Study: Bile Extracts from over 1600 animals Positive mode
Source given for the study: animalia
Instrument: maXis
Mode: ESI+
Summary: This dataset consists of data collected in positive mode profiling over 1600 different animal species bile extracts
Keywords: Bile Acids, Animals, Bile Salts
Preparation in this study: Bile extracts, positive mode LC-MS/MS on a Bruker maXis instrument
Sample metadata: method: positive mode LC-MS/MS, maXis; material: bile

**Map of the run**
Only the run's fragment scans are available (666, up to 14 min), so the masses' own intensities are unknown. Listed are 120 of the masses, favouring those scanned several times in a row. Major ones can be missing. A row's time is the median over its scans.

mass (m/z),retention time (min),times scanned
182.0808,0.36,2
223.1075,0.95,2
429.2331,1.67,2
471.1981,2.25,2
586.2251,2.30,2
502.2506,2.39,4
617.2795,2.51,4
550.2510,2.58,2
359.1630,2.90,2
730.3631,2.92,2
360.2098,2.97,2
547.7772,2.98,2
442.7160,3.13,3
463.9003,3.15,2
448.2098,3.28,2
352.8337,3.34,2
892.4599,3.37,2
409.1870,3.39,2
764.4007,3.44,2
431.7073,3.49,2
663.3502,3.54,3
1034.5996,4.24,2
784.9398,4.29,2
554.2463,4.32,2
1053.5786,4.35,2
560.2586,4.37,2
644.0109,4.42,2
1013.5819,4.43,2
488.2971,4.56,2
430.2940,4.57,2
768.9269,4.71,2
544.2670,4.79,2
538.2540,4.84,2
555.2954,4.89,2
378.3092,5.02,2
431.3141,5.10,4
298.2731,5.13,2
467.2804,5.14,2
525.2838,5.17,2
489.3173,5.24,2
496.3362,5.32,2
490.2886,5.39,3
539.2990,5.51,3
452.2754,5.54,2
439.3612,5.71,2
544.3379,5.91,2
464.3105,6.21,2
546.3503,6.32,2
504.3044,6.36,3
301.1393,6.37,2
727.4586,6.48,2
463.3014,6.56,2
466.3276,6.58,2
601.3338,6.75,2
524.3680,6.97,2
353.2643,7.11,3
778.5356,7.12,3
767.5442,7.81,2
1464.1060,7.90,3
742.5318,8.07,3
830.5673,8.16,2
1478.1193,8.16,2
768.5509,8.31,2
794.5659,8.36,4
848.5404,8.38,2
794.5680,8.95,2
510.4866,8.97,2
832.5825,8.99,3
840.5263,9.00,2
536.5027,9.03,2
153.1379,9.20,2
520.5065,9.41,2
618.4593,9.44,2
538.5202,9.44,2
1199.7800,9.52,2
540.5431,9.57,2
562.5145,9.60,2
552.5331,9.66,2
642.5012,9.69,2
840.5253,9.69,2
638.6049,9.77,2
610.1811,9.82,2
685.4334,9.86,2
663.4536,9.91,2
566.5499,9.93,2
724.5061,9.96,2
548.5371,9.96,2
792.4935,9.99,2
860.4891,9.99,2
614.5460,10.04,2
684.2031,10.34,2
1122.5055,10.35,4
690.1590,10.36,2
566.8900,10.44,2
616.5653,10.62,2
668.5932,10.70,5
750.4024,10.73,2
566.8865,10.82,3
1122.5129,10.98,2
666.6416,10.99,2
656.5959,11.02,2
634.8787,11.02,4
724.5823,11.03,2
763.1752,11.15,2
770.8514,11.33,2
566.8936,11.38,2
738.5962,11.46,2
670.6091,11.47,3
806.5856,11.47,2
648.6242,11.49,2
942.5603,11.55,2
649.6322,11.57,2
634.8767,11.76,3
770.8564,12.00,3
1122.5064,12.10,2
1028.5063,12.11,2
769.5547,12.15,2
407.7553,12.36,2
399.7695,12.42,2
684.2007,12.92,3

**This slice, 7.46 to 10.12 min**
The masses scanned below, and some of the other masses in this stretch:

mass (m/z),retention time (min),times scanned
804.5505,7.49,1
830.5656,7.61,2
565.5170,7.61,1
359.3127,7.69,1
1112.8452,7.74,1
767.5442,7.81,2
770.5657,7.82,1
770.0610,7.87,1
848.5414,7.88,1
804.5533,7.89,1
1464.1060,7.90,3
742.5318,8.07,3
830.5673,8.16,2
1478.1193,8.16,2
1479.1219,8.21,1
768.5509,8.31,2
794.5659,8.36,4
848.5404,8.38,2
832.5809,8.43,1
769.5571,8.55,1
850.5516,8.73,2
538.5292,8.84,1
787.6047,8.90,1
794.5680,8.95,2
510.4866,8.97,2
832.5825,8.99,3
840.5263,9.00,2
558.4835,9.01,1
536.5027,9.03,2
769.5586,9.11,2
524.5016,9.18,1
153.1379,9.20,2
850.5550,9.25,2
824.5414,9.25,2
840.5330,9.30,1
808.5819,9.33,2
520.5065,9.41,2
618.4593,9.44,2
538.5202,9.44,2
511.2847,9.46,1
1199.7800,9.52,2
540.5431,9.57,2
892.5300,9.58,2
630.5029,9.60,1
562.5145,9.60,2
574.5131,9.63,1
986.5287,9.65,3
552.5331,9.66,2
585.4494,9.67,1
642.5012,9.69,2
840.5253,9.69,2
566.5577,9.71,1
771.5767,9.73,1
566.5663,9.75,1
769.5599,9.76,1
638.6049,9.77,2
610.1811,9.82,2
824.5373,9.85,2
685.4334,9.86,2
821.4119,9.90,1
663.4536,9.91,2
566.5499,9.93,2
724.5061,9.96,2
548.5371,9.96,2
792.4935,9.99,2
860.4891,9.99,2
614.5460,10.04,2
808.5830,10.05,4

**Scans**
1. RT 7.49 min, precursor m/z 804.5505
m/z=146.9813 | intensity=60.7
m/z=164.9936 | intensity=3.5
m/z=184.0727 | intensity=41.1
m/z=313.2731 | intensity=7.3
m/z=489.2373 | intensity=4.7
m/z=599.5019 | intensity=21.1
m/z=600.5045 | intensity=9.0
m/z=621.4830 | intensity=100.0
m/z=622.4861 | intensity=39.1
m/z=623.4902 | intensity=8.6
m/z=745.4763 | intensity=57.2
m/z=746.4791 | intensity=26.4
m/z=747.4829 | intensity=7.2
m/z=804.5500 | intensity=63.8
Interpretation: A weak lead: PC 36:4, C44H80NO8P, [M+Na]+. (p = 0.60).
Annotated peaks:
804.5500 precursor
745.4763 C41H71NaO8P+ loss of C3H9N
489.2373 C25H39NaO6P+
313.2731 C19H37O3+
146.9813 C2H5NaO4P+

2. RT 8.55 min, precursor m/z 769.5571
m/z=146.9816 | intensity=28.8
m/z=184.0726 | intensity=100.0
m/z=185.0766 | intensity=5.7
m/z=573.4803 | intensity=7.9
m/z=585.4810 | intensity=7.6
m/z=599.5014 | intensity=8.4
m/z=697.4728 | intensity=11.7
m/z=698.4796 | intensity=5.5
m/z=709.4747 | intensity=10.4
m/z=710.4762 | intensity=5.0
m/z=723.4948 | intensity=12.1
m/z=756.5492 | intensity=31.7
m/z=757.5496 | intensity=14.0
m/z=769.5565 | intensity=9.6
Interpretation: Tentative composition C43H79NO8P+. The selected precursor is its M+1 isotope peak. (p = 0.86)

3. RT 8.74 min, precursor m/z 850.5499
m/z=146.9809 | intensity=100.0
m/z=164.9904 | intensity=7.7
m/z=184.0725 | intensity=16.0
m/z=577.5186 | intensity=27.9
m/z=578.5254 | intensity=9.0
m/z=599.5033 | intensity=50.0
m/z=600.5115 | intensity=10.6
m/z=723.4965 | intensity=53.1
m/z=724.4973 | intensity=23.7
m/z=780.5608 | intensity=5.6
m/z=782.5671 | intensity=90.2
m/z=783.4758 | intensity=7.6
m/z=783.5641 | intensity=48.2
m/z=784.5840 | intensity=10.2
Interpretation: Tentative composition C45H82NNaO10P+. Another ion of the same compound would help confirm this. (p = 0.70).
Annotated peaks:
164.9904 C2H7NaO5P+
146.9809 C2H5NaO4P+

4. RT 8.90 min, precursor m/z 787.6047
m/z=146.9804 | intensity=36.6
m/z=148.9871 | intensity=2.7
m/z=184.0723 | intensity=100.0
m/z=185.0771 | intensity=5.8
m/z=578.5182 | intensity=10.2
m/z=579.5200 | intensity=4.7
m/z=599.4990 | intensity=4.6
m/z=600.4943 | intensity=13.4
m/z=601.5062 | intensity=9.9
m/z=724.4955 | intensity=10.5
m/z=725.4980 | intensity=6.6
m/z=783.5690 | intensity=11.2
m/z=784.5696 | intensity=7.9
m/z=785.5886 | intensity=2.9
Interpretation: Tentative composition C44H85NO8P+. The selected precursor is its M+1 isotope peak. (p = 0.61)

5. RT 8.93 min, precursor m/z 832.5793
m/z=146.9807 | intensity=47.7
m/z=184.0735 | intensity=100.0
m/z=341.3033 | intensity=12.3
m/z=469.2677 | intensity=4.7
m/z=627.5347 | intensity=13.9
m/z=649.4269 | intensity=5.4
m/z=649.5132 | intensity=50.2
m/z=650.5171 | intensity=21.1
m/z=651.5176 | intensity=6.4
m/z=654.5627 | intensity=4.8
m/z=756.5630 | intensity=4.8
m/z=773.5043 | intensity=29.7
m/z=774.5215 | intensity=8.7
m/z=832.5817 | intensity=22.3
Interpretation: Tentative composition C46H84NNaO8P+. (p = 0.61). Class: Glycerophospholipids.
Annotated peaks:
832.5817 precursor
773.5043 C43H75NaO8P+ loss of C3H9N
341.3033 C21H41O3+
146.9807 C2H5NaO4P+

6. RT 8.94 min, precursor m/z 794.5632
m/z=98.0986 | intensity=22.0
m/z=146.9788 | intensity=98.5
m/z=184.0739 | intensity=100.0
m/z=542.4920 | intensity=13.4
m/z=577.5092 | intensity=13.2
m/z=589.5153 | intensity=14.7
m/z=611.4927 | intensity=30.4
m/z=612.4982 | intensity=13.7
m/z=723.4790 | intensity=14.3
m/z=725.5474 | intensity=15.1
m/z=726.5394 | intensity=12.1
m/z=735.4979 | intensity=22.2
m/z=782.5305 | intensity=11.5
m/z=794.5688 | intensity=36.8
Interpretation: C45H81NO8P+; most likely C45H80NO8P as [M+H]+. No structure assigned. (p = 0.76). Class: Glycerophospholipids.
Annotated peaks:
794.5688 precursor
735.4979 C42H72O8P+ loss of C3H9N
726.5394 C41H77NO7P+ loss of C4H4O
725.5474 C42H78O7P+ loss of C3H3NO
589.5153 C38H69O4+
542.4920 C36H64NO2+

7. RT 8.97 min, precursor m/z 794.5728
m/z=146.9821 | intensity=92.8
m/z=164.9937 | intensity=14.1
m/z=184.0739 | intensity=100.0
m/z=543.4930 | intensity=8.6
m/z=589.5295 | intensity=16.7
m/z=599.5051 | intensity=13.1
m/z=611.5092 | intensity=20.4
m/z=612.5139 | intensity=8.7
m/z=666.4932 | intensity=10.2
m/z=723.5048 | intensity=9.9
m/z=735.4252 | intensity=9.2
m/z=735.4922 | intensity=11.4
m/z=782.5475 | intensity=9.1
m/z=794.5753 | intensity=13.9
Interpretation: C45H81NO8P+; most likely C45H80NO8P as [M+H]+. No structure assigned. (p = 0.84). Class: Glycerophospholipids. This scan alone may not settle the call.
Annotated peaks:
794.5753 precursor
735.4922 C42H72O8P+ loss of C3H9N
723.5048 C45H72O5P+
543.4930 C33H67O5+
164.9937 C4H6O5P+

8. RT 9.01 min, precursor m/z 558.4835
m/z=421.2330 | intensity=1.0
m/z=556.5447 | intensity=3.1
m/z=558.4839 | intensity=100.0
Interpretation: Tentative composition C36H64NO3+. This scan alone may not settle the call.

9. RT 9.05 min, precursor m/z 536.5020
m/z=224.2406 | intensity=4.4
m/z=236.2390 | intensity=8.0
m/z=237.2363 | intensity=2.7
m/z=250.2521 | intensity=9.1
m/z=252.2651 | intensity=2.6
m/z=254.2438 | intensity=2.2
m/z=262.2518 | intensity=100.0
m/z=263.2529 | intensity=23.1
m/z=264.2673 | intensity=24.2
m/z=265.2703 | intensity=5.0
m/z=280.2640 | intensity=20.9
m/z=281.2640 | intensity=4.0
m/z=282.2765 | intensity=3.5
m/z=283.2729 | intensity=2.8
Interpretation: A weak lead: Cer 34:2;O2, C34H65NO3, [M+H]+. (p = 0.53).
Annotated peaks:
280.2640 C18H34NO+
264.2673 C18H34N+
262.2518 C18H32N+
250.2521 C17H32N+

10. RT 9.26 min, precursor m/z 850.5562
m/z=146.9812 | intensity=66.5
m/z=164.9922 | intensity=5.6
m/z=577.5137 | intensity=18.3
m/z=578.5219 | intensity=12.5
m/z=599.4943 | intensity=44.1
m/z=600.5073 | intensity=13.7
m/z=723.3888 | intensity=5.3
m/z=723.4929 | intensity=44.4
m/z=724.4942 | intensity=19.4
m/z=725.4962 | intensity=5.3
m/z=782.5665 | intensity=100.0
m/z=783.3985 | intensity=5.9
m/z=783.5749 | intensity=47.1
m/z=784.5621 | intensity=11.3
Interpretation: Tentative composition C45H82NNaO10P+. Another ion of the same compound would help confirm this. (p = 0.55).
Annotated peaks:
164.9922 C2H7NaO5P+
146.9812 C2H5NaO4P+

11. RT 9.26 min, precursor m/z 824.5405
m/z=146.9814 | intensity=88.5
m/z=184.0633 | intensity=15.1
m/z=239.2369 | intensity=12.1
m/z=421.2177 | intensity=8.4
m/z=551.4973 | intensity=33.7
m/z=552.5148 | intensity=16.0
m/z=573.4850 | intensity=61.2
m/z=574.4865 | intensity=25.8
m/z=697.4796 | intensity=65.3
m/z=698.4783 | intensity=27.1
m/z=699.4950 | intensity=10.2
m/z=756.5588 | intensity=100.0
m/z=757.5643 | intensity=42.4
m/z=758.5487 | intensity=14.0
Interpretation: Tentative composition C45H79NO10P+. This scan alone may not settle the call.

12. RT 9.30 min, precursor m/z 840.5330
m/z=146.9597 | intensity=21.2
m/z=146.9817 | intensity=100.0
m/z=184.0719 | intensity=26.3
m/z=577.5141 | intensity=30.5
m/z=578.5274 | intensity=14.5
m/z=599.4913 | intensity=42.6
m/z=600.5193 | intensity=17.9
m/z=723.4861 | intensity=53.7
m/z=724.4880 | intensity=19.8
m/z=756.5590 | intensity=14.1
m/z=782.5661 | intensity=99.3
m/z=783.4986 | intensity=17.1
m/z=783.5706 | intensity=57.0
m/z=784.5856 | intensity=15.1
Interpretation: Tentative composition C43H80NNaO11P+. (p = 0.58). Class: Glycerophospholipids.
Annotated peaks:
146.9817 C2H5NaO4P+

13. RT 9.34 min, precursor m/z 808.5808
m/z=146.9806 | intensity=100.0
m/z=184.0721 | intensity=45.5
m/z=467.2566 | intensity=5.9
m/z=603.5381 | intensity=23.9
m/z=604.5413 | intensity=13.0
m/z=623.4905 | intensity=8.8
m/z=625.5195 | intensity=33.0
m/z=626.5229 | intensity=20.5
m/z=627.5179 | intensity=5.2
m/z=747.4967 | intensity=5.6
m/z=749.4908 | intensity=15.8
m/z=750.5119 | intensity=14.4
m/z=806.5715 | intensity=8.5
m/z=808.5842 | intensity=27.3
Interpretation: Composition C46H83NO8P+; not identified further.

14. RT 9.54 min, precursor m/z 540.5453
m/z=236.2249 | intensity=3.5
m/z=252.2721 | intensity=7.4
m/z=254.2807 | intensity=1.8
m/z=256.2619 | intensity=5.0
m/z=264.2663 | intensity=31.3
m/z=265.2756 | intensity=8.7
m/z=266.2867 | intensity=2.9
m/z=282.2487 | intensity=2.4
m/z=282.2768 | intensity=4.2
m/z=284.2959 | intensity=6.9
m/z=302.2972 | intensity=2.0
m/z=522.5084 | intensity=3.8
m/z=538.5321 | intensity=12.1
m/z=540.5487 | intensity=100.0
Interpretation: Formula candidates: C38H70N+, score 0.15. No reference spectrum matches.

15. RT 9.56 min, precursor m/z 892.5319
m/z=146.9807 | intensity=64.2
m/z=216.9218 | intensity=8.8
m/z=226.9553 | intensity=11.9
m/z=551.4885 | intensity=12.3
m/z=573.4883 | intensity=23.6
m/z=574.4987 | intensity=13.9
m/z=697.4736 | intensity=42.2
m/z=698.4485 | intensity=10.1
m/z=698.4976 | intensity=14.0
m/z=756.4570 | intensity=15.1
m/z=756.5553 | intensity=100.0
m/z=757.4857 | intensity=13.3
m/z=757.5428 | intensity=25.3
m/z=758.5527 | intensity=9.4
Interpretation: Tentative composition C46H80NNaO12P+. Another ion of the same compound would help confirm this. (p = 0.51).
Annotated peaks:
226.9553 C2H5NaO9P+
146.9807 C2H5NaO4P+

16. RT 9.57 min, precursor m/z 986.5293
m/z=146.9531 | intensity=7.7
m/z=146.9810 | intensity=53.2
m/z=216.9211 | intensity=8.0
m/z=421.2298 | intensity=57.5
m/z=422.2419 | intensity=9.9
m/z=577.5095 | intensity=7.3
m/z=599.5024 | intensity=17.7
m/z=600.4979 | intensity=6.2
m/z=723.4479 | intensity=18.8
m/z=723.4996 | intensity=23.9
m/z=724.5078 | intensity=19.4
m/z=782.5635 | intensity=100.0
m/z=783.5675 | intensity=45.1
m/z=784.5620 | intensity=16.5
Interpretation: Tentative composition C49H80NO19+. (p = 0.54).
Annotated peaks:
724.5078 C44H70NO7+
723.4479 C36H67O14+
600.4979 C38H66NO4+
599.5024 C39H67O4+

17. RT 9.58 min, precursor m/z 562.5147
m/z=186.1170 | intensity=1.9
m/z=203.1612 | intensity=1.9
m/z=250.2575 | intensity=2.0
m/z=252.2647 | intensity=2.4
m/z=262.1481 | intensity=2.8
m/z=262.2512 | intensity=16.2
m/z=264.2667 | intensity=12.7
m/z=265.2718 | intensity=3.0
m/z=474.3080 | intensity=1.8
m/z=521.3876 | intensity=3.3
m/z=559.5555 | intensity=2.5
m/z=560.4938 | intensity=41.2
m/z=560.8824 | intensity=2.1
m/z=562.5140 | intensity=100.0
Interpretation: Composition C36H68NO3+; not identified further. This scan alone may not settle the call.

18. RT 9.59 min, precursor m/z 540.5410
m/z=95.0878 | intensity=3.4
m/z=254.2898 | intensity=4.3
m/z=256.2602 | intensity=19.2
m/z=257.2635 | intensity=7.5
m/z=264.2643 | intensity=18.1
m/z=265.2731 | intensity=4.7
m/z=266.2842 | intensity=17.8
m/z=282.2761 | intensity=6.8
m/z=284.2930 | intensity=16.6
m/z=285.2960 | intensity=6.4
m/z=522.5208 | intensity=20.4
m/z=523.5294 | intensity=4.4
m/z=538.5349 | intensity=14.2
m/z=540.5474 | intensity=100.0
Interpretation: No confident formula. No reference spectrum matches.

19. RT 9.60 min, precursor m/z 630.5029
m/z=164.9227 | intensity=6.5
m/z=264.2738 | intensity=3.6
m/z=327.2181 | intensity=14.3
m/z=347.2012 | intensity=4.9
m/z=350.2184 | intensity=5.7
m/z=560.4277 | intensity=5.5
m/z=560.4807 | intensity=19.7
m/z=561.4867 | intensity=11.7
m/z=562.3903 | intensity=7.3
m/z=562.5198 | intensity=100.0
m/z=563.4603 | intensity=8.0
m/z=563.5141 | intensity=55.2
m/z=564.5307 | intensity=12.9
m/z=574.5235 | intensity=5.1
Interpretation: Reads as inorganic or metal-containing ion. This scan alone may not settle the call. (p = 0.78)

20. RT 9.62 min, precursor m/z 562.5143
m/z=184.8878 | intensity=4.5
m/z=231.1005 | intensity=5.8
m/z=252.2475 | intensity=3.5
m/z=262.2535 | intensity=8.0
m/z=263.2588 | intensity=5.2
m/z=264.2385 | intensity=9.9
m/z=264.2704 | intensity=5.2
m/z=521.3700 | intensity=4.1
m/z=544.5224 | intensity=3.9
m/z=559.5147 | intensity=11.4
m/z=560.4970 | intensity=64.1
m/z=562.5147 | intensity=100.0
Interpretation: Tentative composition C36H68NO3+. This scan alone may not settle the call.

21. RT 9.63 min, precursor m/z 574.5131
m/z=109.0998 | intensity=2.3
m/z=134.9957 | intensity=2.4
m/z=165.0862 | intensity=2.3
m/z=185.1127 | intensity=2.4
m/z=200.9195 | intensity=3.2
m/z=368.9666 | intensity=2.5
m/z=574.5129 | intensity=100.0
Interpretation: Composition C35H69NNaO3+; not identified further. Another ion of the same compound would help confirm this.

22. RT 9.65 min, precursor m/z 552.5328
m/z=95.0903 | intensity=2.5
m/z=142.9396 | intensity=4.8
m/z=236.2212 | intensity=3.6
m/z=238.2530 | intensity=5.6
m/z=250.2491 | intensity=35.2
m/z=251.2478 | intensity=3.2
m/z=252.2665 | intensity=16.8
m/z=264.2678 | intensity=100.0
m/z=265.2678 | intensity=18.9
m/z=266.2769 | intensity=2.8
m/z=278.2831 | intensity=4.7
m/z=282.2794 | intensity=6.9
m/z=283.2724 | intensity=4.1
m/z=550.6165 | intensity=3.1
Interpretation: Level 3: Cer 18:1;O2/17:0 | C35H69NO3 | [M+H]+.
Annotated peaks:
282.2794 C18H36NO+
278.2831 C19H36N+
264.2678 C18H34N+
252.2665 C17H34N+
238.2530 C16H32N+

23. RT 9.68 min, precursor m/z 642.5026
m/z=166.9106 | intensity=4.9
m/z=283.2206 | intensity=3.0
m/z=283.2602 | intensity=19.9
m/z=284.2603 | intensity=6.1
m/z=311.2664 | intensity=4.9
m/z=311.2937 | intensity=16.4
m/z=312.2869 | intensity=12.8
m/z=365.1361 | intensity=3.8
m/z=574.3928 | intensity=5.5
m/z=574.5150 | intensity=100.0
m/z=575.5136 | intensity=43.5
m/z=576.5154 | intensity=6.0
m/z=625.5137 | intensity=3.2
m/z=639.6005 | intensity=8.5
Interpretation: Reads as inorganic or metal-containing ion. (p = 0.80)

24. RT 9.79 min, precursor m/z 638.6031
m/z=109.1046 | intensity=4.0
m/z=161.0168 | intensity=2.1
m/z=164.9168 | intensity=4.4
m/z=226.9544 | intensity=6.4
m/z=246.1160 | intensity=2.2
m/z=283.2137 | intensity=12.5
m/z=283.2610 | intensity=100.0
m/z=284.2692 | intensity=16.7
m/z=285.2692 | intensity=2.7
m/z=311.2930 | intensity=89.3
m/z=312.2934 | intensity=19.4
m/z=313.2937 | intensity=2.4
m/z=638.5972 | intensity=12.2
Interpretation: Tentative composition C40H80NO4+. (p = 0.85).
Annotated peaks:
311.2930 C20H39O2+
283.2610 C18H35O2+

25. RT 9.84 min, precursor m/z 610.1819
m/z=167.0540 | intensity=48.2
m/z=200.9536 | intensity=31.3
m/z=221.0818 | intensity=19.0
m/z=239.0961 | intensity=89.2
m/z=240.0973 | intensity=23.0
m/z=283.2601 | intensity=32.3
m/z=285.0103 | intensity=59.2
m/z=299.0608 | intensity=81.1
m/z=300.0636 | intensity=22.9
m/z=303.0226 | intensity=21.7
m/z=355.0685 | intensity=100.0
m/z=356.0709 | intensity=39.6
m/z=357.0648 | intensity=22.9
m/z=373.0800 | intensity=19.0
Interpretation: Reads as siloxane background ion. This scan alone may not settle the call. (p = 0.93)

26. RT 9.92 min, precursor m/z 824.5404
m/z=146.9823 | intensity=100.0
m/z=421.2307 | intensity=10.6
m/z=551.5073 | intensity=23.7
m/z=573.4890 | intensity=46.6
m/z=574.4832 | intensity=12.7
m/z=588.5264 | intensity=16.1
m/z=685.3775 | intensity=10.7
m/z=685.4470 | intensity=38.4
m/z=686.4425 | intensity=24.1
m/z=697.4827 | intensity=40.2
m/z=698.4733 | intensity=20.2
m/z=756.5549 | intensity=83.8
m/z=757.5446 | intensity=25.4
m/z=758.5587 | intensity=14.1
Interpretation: Tentative composition C45H79NO10P+. This scan alone may not settle the call. (p = 0.74).
Annotated peaks:
698.4733 C38H69NO8P+
574.4832 C36H64NO4+
146.9823 C4H4O4P+

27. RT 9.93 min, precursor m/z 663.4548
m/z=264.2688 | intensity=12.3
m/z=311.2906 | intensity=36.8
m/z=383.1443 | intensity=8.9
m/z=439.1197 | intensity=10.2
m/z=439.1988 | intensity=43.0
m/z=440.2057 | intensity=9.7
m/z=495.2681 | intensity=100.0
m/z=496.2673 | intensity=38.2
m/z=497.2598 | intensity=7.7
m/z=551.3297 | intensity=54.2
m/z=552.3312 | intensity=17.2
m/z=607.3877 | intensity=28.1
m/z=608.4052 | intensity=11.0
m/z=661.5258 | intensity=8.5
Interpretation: Composition C42H64O4P+; not identified further. This scan alone may not settle the call.

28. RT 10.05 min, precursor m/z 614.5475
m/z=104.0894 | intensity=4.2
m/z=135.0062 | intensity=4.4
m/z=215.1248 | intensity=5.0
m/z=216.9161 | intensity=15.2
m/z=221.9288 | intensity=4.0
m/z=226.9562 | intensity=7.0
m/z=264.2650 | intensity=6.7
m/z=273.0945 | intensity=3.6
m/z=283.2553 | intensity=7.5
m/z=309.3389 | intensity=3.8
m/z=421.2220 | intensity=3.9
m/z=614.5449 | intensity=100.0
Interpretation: Tentative composition C38H73NNaO3+. Another ion of the same compound would help confirm this.

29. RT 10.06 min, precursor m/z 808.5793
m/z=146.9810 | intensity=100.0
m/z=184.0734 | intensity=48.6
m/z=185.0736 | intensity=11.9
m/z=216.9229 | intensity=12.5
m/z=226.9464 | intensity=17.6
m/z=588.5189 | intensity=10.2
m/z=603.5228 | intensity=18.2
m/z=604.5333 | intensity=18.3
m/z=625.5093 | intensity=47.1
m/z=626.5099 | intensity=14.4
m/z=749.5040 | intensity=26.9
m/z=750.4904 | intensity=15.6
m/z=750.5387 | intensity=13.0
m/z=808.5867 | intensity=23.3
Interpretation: Tentative composition C46H83NO8P+.

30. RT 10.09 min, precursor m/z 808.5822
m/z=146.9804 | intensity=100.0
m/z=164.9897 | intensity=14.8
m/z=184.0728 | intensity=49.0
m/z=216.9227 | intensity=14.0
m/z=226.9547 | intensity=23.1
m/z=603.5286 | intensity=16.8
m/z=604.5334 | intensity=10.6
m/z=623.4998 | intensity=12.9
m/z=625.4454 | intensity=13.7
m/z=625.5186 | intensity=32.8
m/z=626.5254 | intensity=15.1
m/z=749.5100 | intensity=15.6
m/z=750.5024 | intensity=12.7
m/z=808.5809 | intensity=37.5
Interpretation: Composition C46H83NO8P+; not identified further. (p = 0.93). Class: Glycerophospholipids.
Annotated peaks:
750.5024 C42H73NO8P+ loss of C4H10
749.5100 C43H74O8P+ loss of C3H9N
184.0728 C5H15NO4P+

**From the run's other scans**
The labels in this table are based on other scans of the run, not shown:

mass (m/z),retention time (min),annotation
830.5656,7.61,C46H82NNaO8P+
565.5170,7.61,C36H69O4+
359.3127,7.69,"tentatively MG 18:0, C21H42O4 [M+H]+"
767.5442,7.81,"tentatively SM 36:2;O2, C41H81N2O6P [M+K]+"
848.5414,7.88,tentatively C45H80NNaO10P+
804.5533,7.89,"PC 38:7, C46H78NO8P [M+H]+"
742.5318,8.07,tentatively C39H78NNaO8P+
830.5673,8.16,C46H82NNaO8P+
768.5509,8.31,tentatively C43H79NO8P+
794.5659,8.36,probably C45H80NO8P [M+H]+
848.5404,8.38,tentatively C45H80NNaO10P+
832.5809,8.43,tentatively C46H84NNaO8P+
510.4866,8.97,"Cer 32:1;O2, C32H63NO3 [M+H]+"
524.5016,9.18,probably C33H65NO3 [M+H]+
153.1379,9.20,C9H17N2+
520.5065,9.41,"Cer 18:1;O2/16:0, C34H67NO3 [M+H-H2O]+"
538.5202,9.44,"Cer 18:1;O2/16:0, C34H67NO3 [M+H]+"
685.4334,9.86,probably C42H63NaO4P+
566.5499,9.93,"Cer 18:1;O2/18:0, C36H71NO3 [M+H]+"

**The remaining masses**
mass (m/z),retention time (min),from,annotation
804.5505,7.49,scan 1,"tentatively PC 36:4, C44H80NO8P [M+Na]+"
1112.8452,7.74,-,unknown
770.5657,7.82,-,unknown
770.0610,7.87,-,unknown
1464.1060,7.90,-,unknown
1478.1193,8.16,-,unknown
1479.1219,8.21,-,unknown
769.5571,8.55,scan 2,perhaps an isotope peak of C43H79NO8P+
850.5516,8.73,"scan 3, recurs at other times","tentatively C45H82NNaO10P+ (perhaps background, or a peak's tail)"
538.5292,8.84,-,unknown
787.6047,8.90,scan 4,perhaps an isotope peak of C44H85NO8P+
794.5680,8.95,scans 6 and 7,probably C45H80NO8P [M+H]+
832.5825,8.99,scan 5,tentatively C46H84NNaO8P+
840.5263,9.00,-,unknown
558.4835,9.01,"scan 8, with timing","tentatively C36H64NO3+, though it may just be [M+Na]+ of the molecule that gives 536.5027 (tentatively Cer 34:2;O2)"
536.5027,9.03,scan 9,"tentatively Cer 34:2;O2, C34H65NO3 [M+H]+"
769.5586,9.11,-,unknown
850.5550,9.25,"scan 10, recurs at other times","tentatively C45H82NNaO10P+ (perhaps background, or a peak's tail)"
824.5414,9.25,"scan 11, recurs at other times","tentatively C45H79NO10P+ (perhaps background, or a peak's tail)"
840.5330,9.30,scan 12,tentatively C43H80NNaO11P+
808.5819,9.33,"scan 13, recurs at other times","probably C46H83NO8P+ (perhaps background, or a peak's tail)"
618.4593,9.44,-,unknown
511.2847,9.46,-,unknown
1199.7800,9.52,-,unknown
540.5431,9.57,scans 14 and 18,unknown
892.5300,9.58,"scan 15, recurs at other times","tentatively C46H80NNaO12P+ (perhaps background, or a peak's tail)"
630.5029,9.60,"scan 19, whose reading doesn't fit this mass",unknown
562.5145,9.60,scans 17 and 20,probably C36H68NO3+
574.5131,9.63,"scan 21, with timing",probably [M+Na]+ of the molecule that gives 552.5331 (Cer 18:1;O2/17:0)
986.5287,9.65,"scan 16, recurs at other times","tentatively C49H80NO19+ (perhaps background, or a peak's tail)"
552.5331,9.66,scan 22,"Cer 18:1;O2/17:0, C35H69NO3 [M+H]+"
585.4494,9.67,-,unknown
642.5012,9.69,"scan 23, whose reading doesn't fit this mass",unknown
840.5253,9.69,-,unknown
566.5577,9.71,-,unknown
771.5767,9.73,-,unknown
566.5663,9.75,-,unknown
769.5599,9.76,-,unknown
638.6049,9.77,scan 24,tentatively C40H80NO4+
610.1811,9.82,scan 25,probably a siloxane background ion
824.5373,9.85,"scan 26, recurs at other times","tentatively C45H79NO10P+ (perhaps background, or a peak's tail)"
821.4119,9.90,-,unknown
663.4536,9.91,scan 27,probably C42H64O4P+
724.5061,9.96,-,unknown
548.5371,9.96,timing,probably [M+H-H2O]+ of the molecule that gives 566.5499 (Cer 18:1;O2/18:0)
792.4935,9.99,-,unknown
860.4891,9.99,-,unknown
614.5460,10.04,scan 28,tentatively C38H73NNaO3+
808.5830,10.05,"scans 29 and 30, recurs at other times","tentatively C46H83NO8P+ (perhaps background, or a peak's tail)"

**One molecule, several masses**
- At 9.66 min, 2 masses probably come from one molecule, Cer 18:1;O2/17:0 (C35H69NO3): 552.5331 [M+H]+ and 574.5131 [M+Na]+.
- At 9.93 min, 2 masses probably come from one molecule, Cer 18:1;O2/18:0 (C36H71NO3): 566.5499 [M+H]+ and 548.5371 [M+H-H2O]+.